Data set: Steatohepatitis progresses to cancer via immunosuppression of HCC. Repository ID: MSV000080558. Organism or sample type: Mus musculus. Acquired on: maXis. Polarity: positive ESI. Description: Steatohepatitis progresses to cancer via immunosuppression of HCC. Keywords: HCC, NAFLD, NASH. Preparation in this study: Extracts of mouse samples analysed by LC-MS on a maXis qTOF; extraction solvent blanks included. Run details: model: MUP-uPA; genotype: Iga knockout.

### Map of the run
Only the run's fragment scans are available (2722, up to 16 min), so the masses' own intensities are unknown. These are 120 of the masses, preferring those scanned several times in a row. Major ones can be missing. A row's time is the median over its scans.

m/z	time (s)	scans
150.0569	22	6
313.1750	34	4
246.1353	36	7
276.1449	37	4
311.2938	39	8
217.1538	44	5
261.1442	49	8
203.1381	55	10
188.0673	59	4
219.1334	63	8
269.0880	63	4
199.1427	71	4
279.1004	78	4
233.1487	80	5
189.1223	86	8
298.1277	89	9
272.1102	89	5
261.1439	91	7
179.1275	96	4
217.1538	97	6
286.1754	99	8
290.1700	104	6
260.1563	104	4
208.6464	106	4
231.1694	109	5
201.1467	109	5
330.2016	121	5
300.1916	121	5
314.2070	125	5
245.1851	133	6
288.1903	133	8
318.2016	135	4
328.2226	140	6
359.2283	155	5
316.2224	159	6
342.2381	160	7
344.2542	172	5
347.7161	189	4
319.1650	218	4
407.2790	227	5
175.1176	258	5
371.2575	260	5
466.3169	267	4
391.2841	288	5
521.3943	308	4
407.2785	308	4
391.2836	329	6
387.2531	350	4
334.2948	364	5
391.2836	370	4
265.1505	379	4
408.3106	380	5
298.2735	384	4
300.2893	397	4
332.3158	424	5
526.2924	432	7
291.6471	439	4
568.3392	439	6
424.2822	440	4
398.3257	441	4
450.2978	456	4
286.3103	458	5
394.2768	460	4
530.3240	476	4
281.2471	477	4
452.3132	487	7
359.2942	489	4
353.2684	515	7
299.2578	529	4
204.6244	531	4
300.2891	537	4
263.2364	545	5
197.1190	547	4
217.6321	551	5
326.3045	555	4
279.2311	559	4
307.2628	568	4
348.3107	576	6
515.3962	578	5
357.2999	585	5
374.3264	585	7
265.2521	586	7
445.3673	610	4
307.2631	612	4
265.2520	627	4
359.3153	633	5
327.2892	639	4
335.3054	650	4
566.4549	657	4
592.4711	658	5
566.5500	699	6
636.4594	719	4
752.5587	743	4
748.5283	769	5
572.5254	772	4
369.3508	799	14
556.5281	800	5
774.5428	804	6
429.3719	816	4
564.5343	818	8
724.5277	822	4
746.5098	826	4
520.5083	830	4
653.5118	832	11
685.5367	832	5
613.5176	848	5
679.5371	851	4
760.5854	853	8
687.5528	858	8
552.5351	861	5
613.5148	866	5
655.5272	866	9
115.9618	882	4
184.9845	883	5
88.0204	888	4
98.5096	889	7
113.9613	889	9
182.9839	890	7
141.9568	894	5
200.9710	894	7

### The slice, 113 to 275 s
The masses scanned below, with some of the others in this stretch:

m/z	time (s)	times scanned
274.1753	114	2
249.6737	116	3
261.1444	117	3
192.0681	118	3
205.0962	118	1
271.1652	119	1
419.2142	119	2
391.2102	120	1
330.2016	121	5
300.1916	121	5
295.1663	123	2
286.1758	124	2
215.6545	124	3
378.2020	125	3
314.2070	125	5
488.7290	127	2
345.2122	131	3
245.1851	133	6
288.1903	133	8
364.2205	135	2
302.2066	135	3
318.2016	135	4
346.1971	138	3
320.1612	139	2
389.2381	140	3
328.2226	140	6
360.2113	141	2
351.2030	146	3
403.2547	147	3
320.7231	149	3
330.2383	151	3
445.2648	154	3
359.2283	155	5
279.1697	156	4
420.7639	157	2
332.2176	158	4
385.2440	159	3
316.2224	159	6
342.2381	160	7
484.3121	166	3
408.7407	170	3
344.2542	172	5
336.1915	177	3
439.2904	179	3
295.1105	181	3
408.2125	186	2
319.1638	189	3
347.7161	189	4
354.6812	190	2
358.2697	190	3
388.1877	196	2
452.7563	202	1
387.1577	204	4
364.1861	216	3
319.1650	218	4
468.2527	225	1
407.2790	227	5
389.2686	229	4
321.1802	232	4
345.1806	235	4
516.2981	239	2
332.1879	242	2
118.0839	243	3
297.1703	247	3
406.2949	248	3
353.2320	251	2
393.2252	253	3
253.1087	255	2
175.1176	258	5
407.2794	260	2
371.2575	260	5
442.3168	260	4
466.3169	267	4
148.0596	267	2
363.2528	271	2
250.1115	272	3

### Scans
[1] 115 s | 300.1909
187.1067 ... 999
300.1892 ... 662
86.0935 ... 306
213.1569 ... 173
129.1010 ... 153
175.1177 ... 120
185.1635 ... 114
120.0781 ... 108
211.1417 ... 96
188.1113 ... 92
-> Ion C14H26N3O4+, likely [M+H]+ of C14H25N3O4; structure open. This scan alone may not settle the call.
Peaks:
129.1010 C6H13N2O+
185.1635 C10H21N2O+
187.1067 C8H15N2O3+
300.1892 C14H26N3O4+ precursor
Possible structures for C14H25N3O4 [M+H]+ (probability):
10% Ala-Pro-Ile, CCC(C)C(NC(=O)C1CCCN1C(=O)C(C)N)C(=O)O
6% Ala-Pro-Leu, CC(C)CC(NC(=O)C1CCCN1C(=O)C(C)N)C(=O)O
4% Ile-Pro-Ala, CCC(C)C(N)C(=O)N1CCCC1C(=O)NC(C)C(=O)O
80% something else

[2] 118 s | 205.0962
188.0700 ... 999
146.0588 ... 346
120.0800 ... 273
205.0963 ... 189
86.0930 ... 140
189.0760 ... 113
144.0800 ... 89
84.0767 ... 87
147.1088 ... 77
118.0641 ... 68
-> [M+H]+ of C11H12N2O2, probably Tryptophan, NC(Cc1c[nH]c2ccccc12)C(=O)O. This scan alone may not settle the call.
Peaks:
118.0641 C8H8N+ (*c1c[nH]c2ccccc12)
120.0800 C8H10N+
144.0800 C10H10N+
146.0588 C9H8NO+
188.0700 C11H10NO2+
205.0963 C11H13N2O2+ precursor
Possible structures for C11H12N2O2 [M+H]+ (probability):
80% Tryptophan, NC(Cc1c[nH]c2ccccc12)C(=O)O
20% something else

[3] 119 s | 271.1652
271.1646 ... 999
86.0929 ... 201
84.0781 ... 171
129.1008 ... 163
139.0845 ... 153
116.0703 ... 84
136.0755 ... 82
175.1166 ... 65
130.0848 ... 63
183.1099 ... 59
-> Tentative composition C13H23N2O4+. This ion alone may not settle the call.

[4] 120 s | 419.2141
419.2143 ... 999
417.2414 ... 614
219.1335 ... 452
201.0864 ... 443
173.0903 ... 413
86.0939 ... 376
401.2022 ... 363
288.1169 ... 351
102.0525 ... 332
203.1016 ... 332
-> Ion C17H31N4O8+, likely [M+H]+ of C17H30N4O8; structure open.
Peaks:
201.0864 C8H13N2O4+
203.1016 C8H15N2O4+
219.1335 C9H19N2O4+
288.1169 C11H18N3O6+
401.2022 C17H29N4O7+
419.2143 C17H31N4O8+ precursor

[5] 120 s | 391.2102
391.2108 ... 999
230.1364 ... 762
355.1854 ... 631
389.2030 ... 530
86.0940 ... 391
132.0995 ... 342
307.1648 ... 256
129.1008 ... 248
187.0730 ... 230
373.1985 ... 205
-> Neutral losses: H2O to 373.1985.

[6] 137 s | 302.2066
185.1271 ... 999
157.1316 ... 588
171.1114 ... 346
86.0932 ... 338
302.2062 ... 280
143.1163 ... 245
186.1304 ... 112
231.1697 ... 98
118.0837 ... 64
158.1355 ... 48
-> Ion C14H28N3O4+, likely [M+H]+ of C14H27N3O4; structure open. This scan alone may not settle the call.
Peaks:
171.1114 C8H15N2O2+
185.1271 C9H17N2O2+
231.1697 C11H23N2O3+
302.2062 C14H28N3O4+ precursor

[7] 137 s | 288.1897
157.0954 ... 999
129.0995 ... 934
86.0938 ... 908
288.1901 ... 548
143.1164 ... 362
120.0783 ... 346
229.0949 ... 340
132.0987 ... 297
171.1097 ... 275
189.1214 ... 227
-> Tentative composition C13H26N3O4+. This scan alone may not settle the call. Much of the strong signal is not assigned to this ion.

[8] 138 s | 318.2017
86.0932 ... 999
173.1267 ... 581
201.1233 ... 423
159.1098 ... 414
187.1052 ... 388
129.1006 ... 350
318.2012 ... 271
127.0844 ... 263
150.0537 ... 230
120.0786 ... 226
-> Tentative composition C14H28N3O5+.

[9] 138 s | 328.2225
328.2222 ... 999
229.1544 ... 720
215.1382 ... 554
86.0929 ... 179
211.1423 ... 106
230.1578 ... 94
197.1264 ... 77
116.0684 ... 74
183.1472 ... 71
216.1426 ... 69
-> Ion C16H30N3O4+, likely [M+H]+ of C16H29N3O4; structure open. This scan alone may not settle the call.
Peaks:
211.1423 C11H19N2O2+
215.1382 C10H19N2O3+
229.1544 C11H21N2O3+
328.2222 C16H30N3O4+ precursor

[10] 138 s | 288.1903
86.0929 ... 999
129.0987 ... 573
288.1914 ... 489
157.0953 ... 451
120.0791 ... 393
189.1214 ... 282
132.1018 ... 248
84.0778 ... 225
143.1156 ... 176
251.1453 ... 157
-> Composition C13H26N3O4+; not identified further. This scan alone may not settle the call.

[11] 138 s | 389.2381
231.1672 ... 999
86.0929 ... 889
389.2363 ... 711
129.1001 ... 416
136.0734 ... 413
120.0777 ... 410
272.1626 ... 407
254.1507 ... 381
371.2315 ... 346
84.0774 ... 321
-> Tentative composition C17H33N4O6+. This scan alone may not settle the call.

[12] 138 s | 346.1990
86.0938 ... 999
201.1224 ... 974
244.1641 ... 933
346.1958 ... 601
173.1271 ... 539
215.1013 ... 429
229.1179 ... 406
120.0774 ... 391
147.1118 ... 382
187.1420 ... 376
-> Ion C15H28N3O6+, likely [M+H]+ of C15H27N3O6; structure open.

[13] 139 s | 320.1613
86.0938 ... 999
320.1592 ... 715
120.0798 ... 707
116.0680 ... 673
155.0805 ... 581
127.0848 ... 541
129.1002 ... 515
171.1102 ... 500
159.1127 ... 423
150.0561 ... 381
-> Tentative composition C16H22N3O4+. This scan alone may not settle the call.

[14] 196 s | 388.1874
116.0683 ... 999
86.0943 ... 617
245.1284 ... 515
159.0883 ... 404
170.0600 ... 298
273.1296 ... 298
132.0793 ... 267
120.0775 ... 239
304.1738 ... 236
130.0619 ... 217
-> Composition C20H26N3O5+; not identified further. This scan alone may not settle the call.

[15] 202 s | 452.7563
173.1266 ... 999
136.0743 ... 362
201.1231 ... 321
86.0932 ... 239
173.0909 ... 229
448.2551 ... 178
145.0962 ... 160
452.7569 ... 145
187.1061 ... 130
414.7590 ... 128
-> Fragments with one fitting formula: 173.0909 C7H13N2O3+, 145.0962 C6H13N2O2+.

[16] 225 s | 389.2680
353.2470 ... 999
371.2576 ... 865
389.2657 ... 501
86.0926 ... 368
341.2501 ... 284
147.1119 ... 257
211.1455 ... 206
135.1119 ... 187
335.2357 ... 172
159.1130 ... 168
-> Neutral losses: H2O to 371.2576, 2 H2O to 353.2470, 3 H2O to 335.2357. Fragments with one fitting formula: 147.1119 C6H15N2O2+, 135.1119 C5H15N2O2+.

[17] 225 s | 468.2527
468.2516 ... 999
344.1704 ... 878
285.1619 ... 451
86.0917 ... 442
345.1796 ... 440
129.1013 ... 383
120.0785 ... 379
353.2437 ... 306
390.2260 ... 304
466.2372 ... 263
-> Tentative composition C31H34NO3+. May be an in-source fragment. Much of the strong signal is not assigned to this ion.

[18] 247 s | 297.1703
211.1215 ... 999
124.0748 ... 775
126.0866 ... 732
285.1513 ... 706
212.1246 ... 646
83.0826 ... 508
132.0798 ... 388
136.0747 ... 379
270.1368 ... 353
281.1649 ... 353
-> Fragments with one fitting formula: 132.0798 C9H10N+.

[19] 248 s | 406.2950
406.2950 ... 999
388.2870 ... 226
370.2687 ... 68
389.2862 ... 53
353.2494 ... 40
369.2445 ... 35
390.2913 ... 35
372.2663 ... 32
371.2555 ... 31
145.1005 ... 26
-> Composition C24H40NO4+; not identified further.

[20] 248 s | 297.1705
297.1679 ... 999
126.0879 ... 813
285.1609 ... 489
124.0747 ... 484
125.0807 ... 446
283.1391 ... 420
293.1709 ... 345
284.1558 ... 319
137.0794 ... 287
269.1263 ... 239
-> Tentative composition C16H25O5+. This scan alone may not settle the call. Much of the strong signal is not assigned to this ion.

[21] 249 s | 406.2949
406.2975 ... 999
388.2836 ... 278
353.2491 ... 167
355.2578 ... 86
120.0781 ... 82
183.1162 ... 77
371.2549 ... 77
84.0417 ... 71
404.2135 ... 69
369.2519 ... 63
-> Neutral losses: H2O to 388.2836.

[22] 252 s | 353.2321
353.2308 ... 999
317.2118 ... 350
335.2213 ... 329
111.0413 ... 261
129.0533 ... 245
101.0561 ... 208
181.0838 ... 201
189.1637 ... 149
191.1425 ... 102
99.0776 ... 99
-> Composition C20H33O5+; not identified further. This scan alone may not settle the call.
Peaks:
129.0533 C6H9O3+
189.1637 C14H21+
191.1425 C13H19O+
317.2118 C20H29O3+
335.2213 C20H31O4+
353.2308 C20H33O5+ precursor
Possible structures (probability):
21% Prostaglandin H2, CCCCCC(O)C=CC1C2CC(OO2)C1CC=CCCCC(=O)O as [M+H]+
4% CC1CCC2C(C)(CO)C(O)CCC2(C)C12CCC(CO)(CC(=O)O)O2 as [M+H-H2O]+
75% something else

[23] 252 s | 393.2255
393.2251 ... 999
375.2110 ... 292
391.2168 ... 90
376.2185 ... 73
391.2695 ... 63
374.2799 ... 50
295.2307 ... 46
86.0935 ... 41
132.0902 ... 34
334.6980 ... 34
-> [M+Na]+ of C20H34O6; best candidate, uncertain: 6-keto-PGF1a, CCCCCC(O)C=CC1C(O)CC(O)C1CC(=O)CCCCC(=O)O. This scan alone may not settle the call.
Peaks:
375.2110 C20H32NaO5+
376.2185 C20H33NaO5+•
393.2251 C20H34NaO6+ precursor
Possible structures for C20H34O6 [M+Na]+ (probability):
53% 6-keto-PGF1a, CCCCCC(O)C=CC1C(O)CC(O)C1CC(=O)CCCCC(=O)O
47% something else

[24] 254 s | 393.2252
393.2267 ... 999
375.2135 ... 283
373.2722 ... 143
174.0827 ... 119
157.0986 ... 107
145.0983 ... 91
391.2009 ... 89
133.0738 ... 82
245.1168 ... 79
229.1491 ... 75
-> Neutral losses: H2O to 375.2135.

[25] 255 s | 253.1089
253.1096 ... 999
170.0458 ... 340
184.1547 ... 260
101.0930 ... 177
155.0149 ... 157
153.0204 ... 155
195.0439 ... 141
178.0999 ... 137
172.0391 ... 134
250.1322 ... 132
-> Unassigned.

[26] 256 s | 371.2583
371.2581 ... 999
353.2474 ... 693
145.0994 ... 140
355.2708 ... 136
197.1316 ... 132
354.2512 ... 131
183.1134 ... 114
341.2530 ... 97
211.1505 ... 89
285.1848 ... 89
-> Composition C24H35O3+; not identified further.

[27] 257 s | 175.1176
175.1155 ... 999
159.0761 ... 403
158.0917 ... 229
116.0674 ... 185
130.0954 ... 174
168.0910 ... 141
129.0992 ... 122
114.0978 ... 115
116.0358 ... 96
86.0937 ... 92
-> Neutral losses: NH3 to 158.0917, CH3NO to 130.0954. Fragments with one fitting formula: 158.0917 C6H12N3O2+.

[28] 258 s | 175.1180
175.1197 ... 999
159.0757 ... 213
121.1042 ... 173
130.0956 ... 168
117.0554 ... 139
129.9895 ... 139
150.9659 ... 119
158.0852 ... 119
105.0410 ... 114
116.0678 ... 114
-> Tentative composition C6H15N4O2+. The call may need more than this one scan. Much of the strong signal is not assigned to this ion.

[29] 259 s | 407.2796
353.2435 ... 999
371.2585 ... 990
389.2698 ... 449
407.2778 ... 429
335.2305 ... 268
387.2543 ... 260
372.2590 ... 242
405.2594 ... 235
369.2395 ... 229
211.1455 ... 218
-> Composition C24H39O5+; not identified further. This scan alone may not settle the call.

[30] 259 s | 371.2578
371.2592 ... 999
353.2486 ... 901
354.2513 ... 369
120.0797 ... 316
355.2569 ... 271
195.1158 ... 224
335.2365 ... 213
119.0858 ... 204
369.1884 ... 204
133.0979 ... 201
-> Neutral losses: 2 H2O to 335.2365. Fragments with one fitting formula: 120.0797 C8H10N+, 119.0858 C9H11+. Often a marker: 120.0797 (phenylalanine immonium); isomers are possible.

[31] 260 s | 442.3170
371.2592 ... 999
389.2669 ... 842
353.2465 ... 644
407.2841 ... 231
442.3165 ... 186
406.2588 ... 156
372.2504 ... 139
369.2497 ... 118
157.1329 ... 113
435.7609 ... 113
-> Tentative composition C24H44NO6+.

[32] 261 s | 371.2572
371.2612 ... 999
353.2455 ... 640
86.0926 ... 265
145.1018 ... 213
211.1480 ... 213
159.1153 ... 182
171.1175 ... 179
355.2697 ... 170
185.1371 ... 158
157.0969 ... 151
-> Neutral losses: H2O to 353.2455. Fragments with one fitting formula: 159.1153 C12H15+.

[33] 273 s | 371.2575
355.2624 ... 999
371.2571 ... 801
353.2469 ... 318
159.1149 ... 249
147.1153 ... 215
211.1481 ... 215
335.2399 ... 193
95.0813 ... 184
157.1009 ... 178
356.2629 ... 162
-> Composition C24H35O3+; not identified further.

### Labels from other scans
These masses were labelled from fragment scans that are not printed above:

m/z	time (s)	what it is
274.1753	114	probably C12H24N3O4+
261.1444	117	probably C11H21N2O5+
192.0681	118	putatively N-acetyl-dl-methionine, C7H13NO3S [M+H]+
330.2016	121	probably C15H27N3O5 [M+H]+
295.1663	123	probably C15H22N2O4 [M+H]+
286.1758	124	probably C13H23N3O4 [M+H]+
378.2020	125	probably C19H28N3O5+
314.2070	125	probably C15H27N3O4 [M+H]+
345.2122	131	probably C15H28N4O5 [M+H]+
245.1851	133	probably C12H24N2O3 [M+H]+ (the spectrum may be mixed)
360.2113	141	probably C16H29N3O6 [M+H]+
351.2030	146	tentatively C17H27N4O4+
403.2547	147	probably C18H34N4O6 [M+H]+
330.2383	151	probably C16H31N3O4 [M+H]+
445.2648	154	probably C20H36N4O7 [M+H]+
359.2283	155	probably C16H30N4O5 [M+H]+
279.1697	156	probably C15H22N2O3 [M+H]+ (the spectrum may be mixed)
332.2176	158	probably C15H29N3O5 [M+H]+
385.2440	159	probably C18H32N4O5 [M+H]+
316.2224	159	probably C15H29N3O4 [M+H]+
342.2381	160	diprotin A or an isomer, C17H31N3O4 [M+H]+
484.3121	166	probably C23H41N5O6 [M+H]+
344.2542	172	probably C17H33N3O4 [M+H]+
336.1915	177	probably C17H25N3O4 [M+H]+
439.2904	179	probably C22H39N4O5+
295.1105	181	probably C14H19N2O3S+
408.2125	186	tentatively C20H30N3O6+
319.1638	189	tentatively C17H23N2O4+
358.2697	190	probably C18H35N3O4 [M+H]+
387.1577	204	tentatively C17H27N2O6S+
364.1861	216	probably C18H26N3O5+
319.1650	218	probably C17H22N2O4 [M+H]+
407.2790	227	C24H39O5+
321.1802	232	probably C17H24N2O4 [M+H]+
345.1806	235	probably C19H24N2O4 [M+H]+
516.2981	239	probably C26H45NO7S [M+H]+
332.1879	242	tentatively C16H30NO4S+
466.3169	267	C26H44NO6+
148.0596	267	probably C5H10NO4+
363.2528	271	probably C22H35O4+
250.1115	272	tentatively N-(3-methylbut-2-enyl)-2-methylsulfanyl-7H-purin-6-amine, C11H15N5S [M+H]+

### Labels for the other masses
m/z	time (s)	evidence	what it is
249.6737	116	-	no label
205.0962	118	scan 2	likely Tryptophan, C11H12N2O2 [M+H]+
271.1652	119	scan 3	tentatively C13H23N2O4+
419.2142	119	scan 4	probably C17H30N4O8 [M+H]+
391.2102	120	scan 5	no label
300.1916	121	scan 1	probably C14H25N3O4 [M+H]+
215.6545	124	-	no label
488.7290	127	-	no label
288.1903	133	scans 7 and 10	tentatively C13H26N3O4+ (the spectrum may be mixed)
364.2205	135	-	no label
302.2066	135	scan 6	probably C14H27N3O4 [M+H]+
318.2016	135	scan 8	tentatively C14H28N3O5+
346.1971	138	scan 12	probably C15H27N3O6 [M+H]+
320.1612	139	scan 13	tentatively C16H22N3O4+
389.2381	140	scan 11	tentatively C17H33N4O6+
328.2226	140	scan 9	probably C16H29N3O4 [M+H]+
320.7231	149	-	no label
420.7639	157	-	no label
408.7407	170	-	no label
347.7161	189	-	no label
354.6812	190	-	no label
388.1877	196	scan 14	probably C20H26N3O5+
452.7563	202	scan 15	no label
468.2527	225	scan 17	tentatively C31H34NO3+ (the spectrum may be mixed)
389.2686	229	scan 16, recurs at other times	no label (perhaps background, or a peak's tail)
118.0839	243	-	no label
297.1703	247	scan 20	tentatively C16H25O5+ (the spectrum may be mixed)
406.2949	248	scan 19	probably C24H40NO4+
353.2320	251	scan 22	probably C20H33O5+
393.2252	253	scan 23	tentatively 6-keto-PGF1a, C20H34O6 [M+Na]+
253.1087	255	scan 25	no label
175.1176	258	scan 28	tentatively C6H15N4O2+ (the spectrum may be mixed)
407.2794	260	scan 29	probably C24H39O5+
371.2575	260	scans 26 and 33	probably C24H35O3+
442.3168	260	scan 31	tentatively C24H44NO6+